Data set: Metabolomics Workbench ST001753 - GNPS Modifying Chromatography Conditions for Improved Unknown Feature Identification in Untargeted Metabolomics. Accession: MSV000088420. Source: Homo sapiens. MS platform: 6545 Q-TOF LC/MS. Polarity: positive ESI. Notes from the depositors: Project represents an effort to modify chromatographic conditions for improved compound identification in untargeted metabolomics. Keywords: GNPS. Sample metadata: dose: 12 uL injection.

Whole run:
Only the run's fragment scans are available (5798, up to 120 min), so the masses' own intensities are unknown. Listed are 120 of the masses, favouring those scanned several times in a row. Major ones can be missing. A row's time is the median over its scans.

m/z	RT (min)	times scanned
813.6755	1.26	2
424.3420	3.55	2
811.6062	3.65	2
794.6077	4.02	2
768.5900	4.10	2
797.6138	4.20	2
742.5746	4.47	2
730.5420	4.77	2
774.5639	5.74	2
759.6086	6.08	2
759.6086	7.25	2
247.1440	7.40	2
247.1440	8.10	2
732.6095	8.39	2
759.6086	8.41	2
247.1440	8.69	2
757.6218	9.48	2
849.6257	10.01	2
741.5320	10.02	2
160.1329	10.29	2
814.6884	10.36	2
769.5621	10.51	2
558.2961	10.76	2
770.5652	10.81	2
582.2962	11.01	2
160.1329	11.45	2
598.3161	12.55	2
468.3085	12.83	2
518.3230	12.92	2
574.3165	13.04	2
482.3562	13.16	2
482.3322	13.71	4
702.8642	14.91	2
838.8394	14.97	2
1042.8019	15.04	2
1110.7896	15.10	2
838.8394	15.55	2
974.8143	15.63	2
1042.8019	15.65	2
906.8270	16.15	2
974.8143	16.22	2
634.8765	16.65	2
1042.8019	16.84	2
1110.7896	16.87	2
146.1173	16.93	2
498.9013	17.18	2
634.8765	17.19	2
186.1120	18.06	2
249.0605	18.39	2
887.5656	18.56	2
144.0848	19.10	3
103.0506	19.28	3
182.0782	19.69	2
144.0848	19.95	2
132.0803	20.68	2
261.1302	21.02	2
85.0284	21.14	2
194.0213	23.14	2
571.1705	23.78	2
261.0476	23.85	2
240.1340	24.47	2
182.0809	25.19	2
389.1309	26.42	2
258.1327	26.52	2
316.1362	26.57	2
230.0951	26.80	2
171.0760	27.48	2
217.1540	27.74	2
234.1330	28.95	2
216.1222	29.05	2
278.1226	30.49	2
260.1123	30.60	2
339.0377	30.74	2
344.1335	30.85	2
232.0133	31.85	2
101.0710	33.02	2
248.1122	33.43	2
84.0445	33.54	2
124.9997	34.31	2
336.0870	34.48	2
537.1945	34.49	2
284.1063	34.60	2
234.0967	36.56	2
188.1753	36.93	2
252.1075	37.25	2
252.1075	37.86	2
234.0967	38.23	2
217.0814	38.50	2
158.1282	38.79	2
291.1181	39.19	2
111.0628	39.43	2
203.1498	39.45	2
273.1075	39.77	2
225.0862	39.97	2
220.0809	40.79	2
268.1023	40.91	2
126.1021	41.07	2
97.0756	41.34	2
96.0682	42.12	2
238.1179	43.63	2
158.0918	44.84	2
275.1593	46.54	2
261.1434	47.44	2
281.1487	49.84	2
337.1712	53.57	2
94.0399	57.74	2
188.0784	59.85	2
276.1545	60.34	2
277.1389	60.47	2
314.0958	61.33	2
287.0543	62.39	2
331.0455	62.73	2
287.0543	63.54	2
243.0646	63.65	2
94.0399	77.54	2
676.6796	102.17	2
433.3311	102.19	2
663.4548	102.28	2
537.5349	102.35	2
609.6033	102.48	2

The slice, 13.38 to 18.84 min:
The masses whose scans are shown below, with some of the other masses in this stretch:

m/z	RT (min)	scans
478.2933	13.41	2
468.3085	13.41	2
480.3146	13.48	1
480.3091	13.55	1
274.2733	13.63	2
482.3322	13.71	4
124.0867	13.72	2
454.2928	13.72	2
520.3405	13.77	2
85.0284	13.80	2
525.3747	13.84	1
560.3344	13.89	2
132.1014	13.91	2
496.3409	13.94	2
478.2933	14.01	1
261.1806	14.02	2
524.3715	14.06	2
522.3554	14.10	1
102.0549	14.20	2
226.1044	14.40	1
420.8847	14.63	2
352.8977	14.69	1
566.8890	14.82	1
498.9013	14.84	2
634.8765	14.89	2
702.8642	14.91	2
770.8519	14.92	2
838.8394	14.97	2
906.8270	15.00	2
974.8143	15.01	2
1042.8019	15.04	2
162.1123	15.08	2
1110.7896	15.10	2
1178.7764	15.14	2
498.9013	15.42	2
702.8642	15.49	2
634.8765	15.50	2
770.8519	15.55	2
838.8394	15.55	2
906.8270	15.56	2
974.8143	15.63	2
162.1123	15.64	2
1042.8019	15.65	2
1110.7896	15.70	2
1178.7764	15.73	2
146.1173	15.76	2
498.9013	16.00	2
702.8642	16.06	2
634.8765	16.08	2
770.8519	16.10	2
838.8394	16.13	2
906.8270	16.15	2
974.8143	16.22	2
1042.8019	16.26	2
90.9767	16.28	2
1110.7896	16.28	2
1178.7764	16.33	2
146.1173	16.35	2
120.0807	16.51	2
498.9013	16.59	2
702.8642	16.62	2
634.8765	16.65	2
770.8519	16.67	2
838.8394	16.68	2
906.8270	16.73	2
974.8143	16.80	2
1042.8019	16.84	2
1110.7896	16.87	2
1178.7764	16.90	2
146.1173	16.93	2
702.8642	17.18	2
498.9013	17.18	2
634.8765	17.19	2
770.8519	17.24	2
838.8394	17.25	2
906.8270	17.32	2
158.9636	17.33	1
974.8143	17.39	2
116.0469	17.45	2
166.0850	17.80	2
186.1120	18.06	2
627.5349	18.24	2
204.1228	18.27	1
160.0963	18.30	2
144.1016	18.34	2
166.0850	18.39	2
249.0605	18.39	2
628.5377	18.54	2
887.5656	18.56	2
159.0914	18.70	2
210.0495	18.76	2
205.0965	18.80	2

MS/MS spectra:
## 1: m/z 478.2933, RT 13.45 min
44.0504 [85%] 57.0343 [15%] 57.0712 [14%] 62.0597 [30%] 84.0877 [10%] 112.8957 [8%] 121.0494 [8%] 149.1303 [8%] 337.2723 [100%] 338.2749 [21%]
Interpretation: Level 3: LPE 18:2 | C23H44NO7P | [M+H]+.
Fragment ions:
337.2723 C21H37O3+ loss of C2H8NO4P
121.0494 C4H9O4+
62.0597 C2H8NO+
57.0343 C3H5O+
44.0504 C2H6N+

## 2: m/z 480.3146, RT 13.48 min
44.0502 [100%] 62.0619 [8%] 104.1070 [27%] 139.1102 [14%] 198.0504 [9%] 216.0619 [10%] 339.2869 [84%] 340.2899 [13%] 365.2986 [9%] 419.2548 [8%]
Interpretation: Small ions: 104.1070 C5H14NO+, 44.0502 C2H6N+.

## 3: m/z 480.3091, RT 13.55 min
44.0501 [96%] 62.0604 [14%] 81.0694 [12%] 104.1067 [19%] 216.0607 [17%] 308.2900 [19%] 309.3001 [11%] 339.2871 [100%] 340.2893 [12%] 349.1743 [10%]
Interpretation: Composition C23H47NO7P+; not identified further. Estimated probability 0.99.
Fragment ions:
339.2871 C21H39O3+ loss of C2H8NO4P
104.1067 C5H14NO+
81.0694 C6H9+
62.0604 C2H8NO+
44.0501 C2H6N+

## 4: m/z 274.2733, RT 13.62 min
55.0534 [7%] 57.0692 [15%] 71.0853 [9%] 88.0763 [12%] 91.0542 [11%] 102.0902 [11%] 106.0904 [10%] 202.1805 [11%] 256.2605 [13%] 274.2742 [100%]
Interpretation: Composition C16H36NO2+; not identified further. Estimated probability 1.00. Class: Organonitrogen compounds.
Fragment ions:
274.2742 precursor
202.1805 C11H24NO2+ loss of C5H12
102.0902 C5H12NO+ loss of C11H24O
88.0763 C4H10NO+ loss of C12H26O
71.0853 C5H11+
57.0692 C4H9+
55.0534 C4H7+
Possible structures for C16H35NO2 [M+H]+ (probability):
49% Lauryldiethanolamine, CCCCCCCCCCCCN(CCO)CCO
51% none of these

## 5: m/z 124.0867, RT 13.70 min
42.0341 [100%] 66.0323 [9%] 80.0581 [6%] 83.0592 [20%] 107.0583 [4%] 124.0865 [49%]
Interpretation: Likely formula C6H9N3 ([M+H]+, ion C6H10N3+). Estimated probability 0.99.
Fragment ions:
124.0865 precursor
83.0592 C4H7N2+ loss of C2H3N
42.0341 C2H4N+ loss of C4H6N2
Possible structures for C6H9N3 [M+H]+ (probability):
11% 2,4,6-trimethyl-1,3,5-triazine, Cc1nc(C)nc(C)n1
9% Cyanomethine, Cc1cc(N)nc(C)n1
3% 2,5-dimethylpyrimidin-4-amine, Cc1ncc(C)c(N)n1
77% none of these

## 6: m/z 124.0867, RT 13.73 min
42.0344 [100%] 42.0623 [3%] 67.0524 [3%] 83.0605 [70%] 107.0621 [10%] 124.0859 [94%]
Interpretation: Composition C6H10N3+; not identified further. Estimated probability 1.00.
Fragment ions:
124.0859 precursor
83.0605 C4H7N2+ loss of C2H3N
42.0344 C2H4N+ loss of C4H6N2

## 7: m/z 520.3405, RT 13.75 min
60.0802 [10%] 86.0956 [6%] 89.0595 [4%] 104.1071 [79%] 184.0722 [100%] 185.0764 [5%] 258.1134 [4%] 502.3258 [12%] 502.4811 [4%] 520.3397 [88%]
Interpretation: Likely formula C26H50NO7P ([M+H]+, ion C26H51NO7P+). Estimated probability 0.95. Class: Glycerophospholipids.
Fragment ions:
520.3397 precursor
502.3258 C26H49NO6P+ loss of H2O
184.0722 C5H15NO4P+
104.1071 C5H14NO+
86.0956 C5H12N+
60.0802 C3H10N+

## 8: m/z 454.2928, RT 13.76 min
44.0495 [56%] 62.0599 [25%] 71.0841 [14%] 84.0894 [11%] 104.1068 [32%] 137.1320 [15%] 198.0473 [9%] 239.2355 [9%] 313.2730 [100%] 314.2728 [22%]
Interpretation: lysophosphatidylethanolamine; LPE 16:0; C21H44NO7P; [M+H]+.
Fragment ions:
313.2730 C19H37O3+ loss of C2H8NO4P
239.2355 C16H31O+
137.1320 C10H17+
62.0599 C2H8NO+
44.0495 C2H6N+

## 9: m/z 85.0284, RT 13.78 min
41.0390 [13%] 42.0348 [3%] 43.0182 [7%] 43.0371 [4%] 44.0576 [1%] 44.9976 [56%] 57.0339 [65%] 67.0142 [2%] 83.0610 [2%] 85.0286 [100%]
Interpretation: Composition C4H5O2+; not identified further. This ion alone may not settle the call. Estimated probability 0.98.
Fragment ions:
85.0286 precursor
57.0339 C3H5O+ loss of CO
44.9976 CHO2+ loss of C3H4
43.0182 C2H3O+ loss of C2H2O
41.0390 C3H5+ loss of CO2

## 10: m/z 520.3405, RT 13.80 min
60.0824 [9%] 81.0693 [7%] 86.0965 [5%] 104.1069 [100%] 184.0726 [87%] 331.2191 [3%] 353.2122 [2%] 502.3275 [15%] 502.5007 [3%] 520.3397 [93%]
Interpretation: LPC 18:2, C26H50NO7P, [M+H]+; lysophosphatidylcholine by its class-specific fragments. Double-bond position and branching are not determined.
Fragment ions:
520.3397 precursor
502.3275 C26H49NO6P+ loss of H2O
184.0726 C5H15NO4P+
104.1069 C5H14NO+
86.0965 C5H12N+
81.0693 C6H9+

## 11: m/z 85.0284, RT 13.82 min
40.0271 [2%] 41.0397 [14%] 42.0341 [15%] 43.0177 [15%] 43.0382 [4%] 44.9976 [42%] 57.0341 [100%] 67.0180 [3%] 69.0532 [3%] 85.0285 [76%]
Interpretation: Composition C4H5O2+; not identified further. This ion alone may not settle the call. Estimated probability 0.98.
Fragment ions:
85.0285 precursor
57.0341 C3H5O+ loss of CO
44.9976 CHO2+ loss of C3H4
43.0177 C2H3O+ loss of C2H2O

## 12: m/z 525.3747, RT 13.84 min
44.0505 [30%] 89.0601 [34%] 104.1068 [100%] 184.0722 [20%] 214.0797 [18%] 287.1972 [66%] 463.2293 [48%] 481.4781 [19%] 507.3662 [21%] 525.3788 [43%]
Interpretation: Ion formula probably C26H55NO7P+. The selected precursor is its M+1 isotope peak.

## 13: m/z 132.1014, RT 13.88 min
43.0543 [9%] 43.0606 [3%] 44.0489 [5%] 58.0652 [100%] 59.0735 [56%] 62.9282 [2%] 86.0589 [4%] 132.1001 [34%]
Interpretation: Composition C6H14NO2+; not identified further. Estimated probability 1.00. Class: Organonitrogen compounds.
Fragment ions:
86.0589 C4H8NO+ loss of C2H6O
58.0652 C3H8N+ loss of C3H6O2
44.0489 C2H6N+ loss of C4H8O2
43.0543 C3H7+ loss of C3H7NO2
Possible structures for C6H13NO2 [M+H]+ (probability):
41% Beta-alanine betaine, C[N+](C)(C)CCC(=O)[O-]
59% none of these

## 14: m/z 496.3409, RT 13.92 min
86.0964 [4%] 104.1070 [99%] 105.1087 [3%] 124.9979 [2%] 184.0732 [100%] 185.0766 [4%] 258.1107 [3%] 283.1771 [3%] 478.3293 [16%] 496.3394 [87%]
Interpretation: Level 3: LPC 16:0 | C24H50NO7P | [M+H]+. Branching and the place of the chain on the backbone are not determined.
Fragment ions:
496.3394 precursor
478.3293 C24H49NO6P+ loss of H2O
184.0732 C5H15NO4P+
104.1070 C5H14NO+

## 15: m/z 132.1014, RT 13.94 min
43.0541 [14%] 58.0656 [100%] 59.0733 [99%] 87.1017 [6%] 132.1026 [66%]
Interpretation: Likely formula C6H13NO2 ([M+H]+, ion C6H14NO2+). Estimated probability 0.94.
Fragment ions:
132.1026 precursor
58.0656 C3H8N+ loss of C3H6O2
43.0541 C3H7+ loss of C3H7NO2
Possible structures for C6H13NO2 [M+H]+ (probability):
29% Alanine betaine, CC(C(=O)[O-])[N+](C)(C)C
71% none of these

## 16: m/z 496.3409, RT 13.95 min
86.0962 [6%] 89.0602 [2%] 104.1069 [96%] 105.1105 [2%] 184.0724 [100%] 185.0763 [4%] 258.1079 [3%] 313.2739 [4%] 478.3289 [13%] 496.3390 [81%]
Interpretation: [M+H]+ of LPC 16:0, C24H50NO7P (rule-based lipid annotation).
Fragment ions:
496.3390 precursor
478.3289 C24H49NO6P+ loss of H2O
184.0724 C5H15NO4P+
104.1069 C5H14NO+
86.0962 C5H12N+

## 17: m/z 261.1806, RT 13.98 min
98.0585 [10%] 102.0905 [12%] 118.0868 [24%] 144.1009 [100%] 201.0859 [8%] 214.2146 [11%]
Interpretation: Composition C12H25N2O4+; not identified further. Estimated probability 0.94. Class: Carboxylic acids and derivatives.
Fragment ions:
144.1009 C7H14NO2+ loss of C5H11NO2
118.0868 C5H12NO2+ loss of C7H13NO2
102.0905 C5H12NO+ loss of C7H13NO3

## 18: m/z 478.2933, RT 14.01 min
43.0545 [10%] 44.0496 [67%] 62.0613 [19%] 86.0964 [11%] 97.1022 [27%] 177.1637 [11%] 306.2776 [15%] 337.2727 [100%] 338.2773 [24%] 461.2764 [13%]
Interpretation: Level 3: LPE 18:2 | C23H44NO7P | [M+H]+. The chain is known only by its carbons and double bonds.
Fragment ions:
337.2727 C21H37O3+ loss of C2H8NO4P
306.2776 C20H36NO+ loss of C3H9O6P
177.1637 C13H21+
44.0496 C2H6N+
43.0545 C3H7+

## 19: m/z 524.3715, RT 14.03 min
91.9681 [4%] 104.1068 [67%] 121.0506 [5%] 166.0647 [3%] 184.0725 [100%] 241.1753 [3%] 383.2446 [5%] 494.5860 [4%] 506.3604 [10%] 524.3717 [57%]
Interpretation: [M+H]+ of LPC 18:0, C26H54NO7P (rule-based lipid annotation). Branching and the place of the chain on the backbone are not determined.
Fragment ions:
524.3717 precursor
506.3604 C26H53NO6P+ loss of H2O
184.0725 C5H15NO4P+
104.1068 C5H14NO+

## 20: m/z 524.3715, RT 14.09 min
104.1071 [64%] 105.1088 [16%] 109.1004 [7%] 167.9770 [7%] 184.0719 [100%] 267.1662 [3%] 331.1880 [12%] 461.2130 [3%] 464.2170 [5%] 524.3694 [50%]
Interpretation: Lipid: LPC 18:0 (C26H54NO7P, [M+H]+). Branching and the place of the chain on the backbone are not determined.
Fragment ions:
524.3694 precursor
331.1880 C13H32O7P+ loss of C13H23N
184.0719 C5H15NO4P+
109.1004 C8H13+
104.1071 C5H14NO+

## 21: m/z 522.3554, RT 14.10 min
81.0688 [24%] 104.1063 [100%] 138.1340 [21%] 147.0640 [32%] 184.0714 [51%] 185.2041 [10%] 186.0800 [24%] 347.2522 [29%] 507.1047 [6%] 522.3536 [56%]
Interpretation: [M+H]+ of LPC 18:1, C26H52NO7P (rule-based lipid annotation).
Fragment ions:
522.3536 precursor
147.0640 C6H11O4+
104.1063 C5H14NO+
81.0688 C6H9+

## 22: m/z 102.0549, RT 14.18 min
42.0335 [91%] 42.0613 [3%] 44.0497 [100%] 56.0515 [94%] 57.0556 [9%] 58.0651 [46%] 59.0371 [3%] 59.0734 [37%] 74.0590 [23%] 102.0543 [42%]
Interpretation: Likely formula C4H7NO2 ([M+H]+, ion C4H8NO2+). Estimated probability 0.91.
Fragment ions:
102.0543 precursor
74.0590 C3H8NO+ loss of CO
58.0651 C3H8N+ loss of CO2
44.0497 C2H6N+ loss of C2H2O2
42.0335 C2H4N+ loss of C2H4O2
Possible structures for C4H7NO2 [M+H]+ (probability):
10% 3-(dimethylamino)oxiran-2-one, CN(C)C1OC1=O
7% 1-methylaziridine-2-carboxylic acid, CN1CC1C(=O)O
83% none of these

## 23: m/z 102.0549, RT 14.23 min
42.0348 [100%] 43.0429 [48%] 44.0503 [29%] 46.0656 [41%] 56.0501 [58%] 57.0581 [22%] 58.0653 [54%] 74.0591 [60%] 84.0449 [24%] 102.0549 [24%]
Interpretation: Likely formula C4H7NO2 ([M+H]+, ion C4H8NO2+). Estimated probability 0.93.
Fragment ions:
102.0549 precursor
84.0449 C4H6NO+ loss of H2O
74.0591 C3H8NO+ loss of CO
58.0653 C3H8N+ loss of CO2
56.0501 C3H6N+ loss of CH2O2
46.0656 C2H8N+ loss of C2O2
44.0503 C2H6N+ loss of C2H2O2
42.0348 C2H4N+ loss of C2H4O2
Possible structures for C4H7NO2 [M+H]+ (probability):
10% 3-(dimethylamino)oxiran-2-one, CN(C)C1OC1=O
7% 1-methylaziridine-2-carboxylic acid, CN1CC1C(=O)O
83% none of these

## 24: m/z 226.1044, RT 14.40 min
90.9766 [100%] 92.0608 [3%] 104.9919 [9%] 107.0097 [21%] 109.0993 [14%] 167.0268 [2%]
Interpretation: Ion formula probably C9H17NNaO4+. This ion alone may not settle the call. Much of the strong signal is not assigned to this ion.

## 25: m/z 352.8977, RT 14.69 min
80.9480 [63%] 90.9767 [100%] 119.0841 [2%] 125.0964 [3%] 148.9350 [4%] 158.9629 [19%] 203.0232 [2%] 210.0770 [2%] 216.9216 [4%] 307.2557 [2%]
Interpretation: Likely inorganic or metal-containing ion. Estimated probability 0.80.

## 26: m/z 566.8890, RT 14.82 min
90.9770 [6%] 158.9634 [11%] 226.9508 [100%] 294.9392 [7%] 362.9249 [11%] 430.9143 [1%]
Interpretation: Likely salt cluster ion. Estimated probability 0.80.

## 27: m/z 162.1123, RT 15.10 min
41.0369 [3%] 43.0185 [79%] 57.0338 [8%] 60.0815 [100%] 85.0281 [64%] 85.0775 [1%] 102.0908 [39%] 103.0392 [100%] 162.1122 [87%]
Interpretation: Composition C7H16NO3+; not identified further. Estimated probability 1.00. Class: Organonitrogen compounds.
Fragment ions:
162.1122 precursor
103.0392 C4H7O3+ loss of C3H9N
102.0908 C5H12NO+ loss of C2H4O2
85.0281 C4H5O2+
60.0815 C3H10N+ loss of C4H6O3
57.0338 C3H5O+ loss of C4H11NO2
43.0185 C2H3O+ loss of C5H13NO2

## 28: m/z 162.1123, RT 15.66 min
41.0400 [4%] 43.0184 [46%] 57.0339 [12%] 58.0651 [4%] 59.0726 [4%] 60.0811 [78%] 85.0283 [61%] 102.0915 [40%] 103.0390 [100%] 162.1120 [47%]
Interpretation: Composition C7H16NO3+; not identified further. Estimated probability 1.00. Class: Organonitrogen compounds.
Fragment ions:
162.1120 precursor
103.0390 C4H7O3+ loss of C3H9N
102.0915 C5H12NO+ loss of C2H4O2
85.0283 C4H5O2+
60.0811 C3H10N+ loss of C4H6O3
57.0339 C3H5O+ loss of C4H11NO2
43.0184 C2H3O+ loss of C5H13NO2

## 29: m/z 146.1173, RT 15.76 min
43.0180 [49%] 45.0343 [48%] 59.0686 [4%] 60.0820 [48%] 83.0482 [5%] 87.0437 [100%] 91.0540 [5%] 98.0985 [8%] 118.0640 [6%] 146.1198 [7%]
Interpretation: Likely formula C7H16NO2 ([M]+, ion C7H16NO2+). Estimated probability 0.89.
Fragment ions:
87.0437 C4H7O2+ loss of C3H9N
83.0482 C5H7O+
45.0343 C2H5O+ loss of C5H11NO
43.0180 C2H3O+ loss of C5H13NO
Possible structures for C7H16NO2 [M]+ (probability):
49% Deoxycarnitine, C[N+](C)(C)CCCC(=O)O
10% Acetylcholine, CC(=O)OCC[N+](C)(C)C
41% none of these

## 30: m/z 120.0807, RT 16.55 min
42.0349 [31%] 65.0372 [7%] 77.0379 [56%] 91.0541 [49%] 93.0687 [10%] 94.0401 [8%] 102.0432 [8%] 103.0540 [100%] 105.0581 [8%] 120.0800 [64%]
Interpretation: Composition C8H10N+; not identified further. Estimated probability 1.00.
Fragment ions:
120.0800 precursor
103.0540 C8H7+ loss of NH3
91.0541 C7H7+ loss of CH3N
77.0379 C6H5+ loss of C2H5N

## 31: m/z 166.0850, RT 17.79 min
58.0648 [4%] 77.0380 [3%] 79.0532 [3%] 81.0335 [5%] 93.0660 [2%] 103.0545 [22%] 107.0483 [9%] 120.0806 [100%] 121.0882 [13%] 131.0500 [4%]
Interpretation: Level 2: Phenylalanine | C9H11NO2 | [M+H]+ | NC(Cc1ccccc1)C(=O)O Isomers are not excluded.
Fragment ions:
131.0500 C9H7O+ loss of H2O + NH3
120.0806 C8H10N+ loss of CH2O2
107.0483 C7H7O+ loss of C2H5NO
103.0545 C8H7+ loss of CH5NO2
79.0532 C6H7+ loss of C3H5NO2

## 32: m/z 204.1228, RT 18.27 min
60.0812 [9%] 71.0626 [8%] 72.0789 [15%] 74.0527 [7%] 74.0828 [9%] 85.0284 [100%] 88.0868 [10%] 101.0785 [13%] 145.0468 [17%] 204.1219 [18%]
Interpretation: Composition C9H18NO4+; not identified further. Estimated probability 1.00.
Fragment ions:
204.1219 precursor
85.0284 C4H5O2+ loss of C5H13NO2
60.0812 C3H10N+ loss of C6H8O4

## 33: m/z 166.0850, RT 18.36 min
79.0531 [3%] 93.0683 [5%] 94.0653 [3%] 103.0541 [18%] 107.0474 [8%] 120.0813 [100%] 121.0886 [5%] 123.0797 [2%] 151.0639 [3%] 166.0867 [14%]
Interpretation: Putatively Phenylalanine (C9H11NO2, [M+H]+): NC(Cc1ccccc1)C(=O)O.
Fragment ions:
166.0867 precursor
120.0813 C8H10N+ loss of CH2O2
103.0541 C8H7+ loss of CH5NO2

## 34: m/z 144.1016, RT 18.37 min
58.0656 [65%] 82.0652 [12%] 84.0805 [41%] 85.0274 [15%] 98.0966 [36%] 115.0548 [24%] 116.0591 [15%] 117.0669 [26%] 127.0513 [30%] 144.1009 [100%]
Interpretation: Composition C7H14NO2+; not identified further. Estimated probability 0.99.
Fragment ions:
144.1009 precursor
98.0966 C6H12N+ loss of CH2O2
85.0274 C4H5O2+ loss of C3H9N
84.0805 C5H10N+ loss of C2H4O2
82.0652 C5H8N+ loss of C2H6O2
58.0656 C3H8N+ loss of C4H6O2

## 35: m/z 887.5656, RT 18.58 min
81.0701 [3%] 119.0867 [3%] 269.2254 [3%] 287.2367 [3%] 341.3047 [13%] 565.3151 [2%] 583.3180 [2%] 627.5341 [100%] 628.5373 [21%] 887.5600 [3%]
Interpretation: Likely formula C47H83O13P ([M+H]+, ion C47H84O13P+). Estimated probability 0.96. Class: Glycerophospholipids.
Fragment ions:
887.5600 precursor
627.5341 C41H71O4+
341.3047 C21H41O3+

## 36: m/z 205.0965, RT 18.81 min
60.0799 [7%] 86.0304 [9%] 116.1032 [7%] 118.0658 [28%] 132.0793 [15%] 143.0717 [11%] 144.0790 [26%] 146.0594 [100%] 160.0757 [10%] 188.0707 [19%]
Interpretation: Level 2: Tryptophan | C11H12N2O2 | [M+H]+ | NC(Cc1c[nH]c2ccccc12)C(=O)O. Class: Organoheterocyclic compounds > Indoles and derivatives.
Fragment ions:
188.0707 C11H10NO2+ loss of NH3
160.0757 C10H10NO+ loss of CH3NO
146.0594 C9H8NO+ loss of C2H5NO
118.0658 C8H8N+ (*c1c[nH]c2ccccc12)

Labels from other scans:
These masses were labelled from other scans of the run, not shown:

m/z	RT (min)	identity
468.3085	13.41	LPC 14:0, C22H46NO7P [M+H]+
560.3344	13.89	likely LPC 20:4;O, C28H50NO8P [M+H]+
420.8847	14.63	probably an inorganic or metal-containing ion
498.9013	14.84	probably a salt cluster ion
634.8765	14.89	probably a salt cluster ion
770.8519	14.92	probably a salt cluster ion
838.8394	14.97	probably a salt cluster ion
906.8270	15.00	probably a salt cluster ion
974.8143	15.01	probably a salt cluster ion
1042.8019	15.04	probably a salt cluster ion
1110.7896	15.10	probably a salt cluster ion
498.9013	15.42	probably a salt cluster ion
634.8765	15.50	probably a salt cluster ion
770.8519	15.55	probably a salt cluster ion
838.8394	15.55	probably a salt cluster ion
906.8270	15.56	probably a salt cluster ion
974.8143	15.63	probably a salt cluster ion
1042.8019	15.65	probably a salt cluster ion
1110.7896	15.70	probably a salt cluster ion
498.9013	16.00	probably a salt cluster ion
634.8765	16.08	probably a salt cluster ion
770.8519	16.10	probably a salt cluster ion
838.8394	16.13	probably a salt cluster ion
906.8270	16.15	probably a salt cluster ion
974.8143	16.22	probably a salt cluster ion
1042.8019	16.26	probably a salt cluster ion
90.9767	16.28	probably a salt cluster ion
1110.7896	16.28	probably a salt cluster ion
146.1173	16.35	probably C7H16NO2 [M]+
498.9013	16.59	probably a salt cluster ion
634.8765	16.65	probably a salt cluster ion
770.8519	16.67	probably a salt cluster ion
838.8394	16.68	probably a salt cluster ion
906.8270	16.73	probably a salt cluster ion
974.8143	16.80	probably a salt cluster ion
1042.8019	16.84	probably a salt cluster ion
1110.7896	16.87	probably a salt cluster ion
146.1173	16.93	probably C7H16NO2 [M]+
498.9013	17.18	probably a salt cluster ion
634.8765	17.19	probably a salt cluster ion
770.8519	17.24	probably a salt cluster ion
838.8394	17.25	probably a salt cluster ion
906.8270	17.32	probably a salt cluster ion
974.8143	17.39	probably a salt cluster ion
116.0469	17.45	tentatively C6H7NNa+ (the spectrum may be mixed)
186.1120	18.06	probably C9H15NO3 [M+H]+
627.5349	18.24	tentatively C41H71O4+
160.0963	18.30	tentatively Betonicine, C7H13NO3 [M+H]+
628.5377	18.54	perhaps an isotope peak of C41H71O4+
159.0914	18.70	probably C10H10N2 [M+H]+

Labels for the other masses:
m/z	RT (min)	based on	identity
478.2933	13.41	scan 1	LPE 18:2, C23H44NO7P [M+H]+
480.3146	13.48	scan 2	no label
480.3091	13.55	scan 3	C23H47NO7P+
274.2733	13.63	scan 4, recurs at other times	C16H36NO2+ (perhaps background, or a peak's tail)
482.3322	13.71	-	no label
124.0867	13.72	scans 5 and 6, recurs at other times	probably C6H9N3 [M+H]+ (perhaps background, or a peak's tail)
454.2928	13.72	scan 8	LPE 16:0, C21H44NO7P [M+H]+
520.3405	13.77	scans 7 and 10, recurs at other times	LPC 18:2, C26H50NO7P [M+H]+ (perhaps background, or a peak's tail)
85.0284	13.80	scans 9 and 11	probably C4H5O2+
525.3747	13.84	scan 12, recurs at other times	perhaps an isotope peak of C26H55NO7P+ (perhaps background, or a peak's tail)
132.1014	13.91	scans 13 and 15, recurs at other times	probably C6H13NO2 [M+H]+ (perhaps background, or a peak's tail)
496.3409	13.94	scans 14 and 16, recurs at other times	LPC 16:0, C24H50NO7P [M+H]+ (perhaps background, or a peak's tail)
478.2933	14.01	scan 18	LPE 18:2, C23H44NO7P [M+H]+
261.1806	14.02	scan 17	C12H25N2O4+
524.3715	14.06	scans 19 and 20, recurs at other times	LPC 18:0, C26H54NO7P [M+H]+ (perhaps background, or a peak's tail)
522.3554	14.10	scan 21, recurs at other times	LPC 18:1, C26H52NO7P [M+H]+ (perhaps background, or a peak's tail)
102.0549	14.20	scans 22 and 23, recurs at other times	probably C4H7NO2 [M+H]+ (perhaps background, or a peak's tail)
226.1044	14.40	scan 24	tentatively C9H17NNaO4+ (the spectrum may be mixed)
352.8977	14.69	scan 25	probably an inorganic or metal-containing ion
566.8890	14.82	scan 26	probably a salt cluster ion
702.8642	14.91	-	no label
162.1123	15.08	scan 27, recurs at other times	C7H16NO3+ (perhaps background, or a peak's tail)
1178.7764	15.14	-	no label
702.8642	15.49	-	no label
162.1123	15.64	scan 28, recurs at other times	C7H16NO3+ (perhaps background, or a peak's tail)
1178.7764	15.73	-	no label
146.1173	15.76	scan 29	probably C7H16NO2 [M]+
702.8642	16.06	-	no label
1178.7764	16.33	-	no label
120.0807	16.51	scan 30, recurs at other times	C8H10N+ (perhaps background, or a peak's tail)
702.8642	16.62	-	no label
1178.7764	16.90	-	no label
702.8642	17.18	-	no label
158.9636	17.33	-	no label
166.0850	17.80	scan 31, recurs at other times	putatively Phenylalanine, C9H11NO2 [M+H]+ (perhaps background, or a peak's tail)
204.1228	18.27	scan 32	C9H18NO4+
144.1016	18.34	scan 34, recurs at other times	C7H14NO2+ (perhaps background, or a peak's tail)
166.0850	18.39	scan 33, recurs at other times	putatively Phenylalanine, C9H11NO2 [M+H]+ (perhaps background, or a peak's tail)
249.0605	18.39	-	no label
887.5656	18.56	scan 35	probably C47H83O13P [M+H]+
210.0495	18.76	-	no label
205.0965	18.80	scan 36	putatively Tryptophan, C11H12N2O2 [M+H]+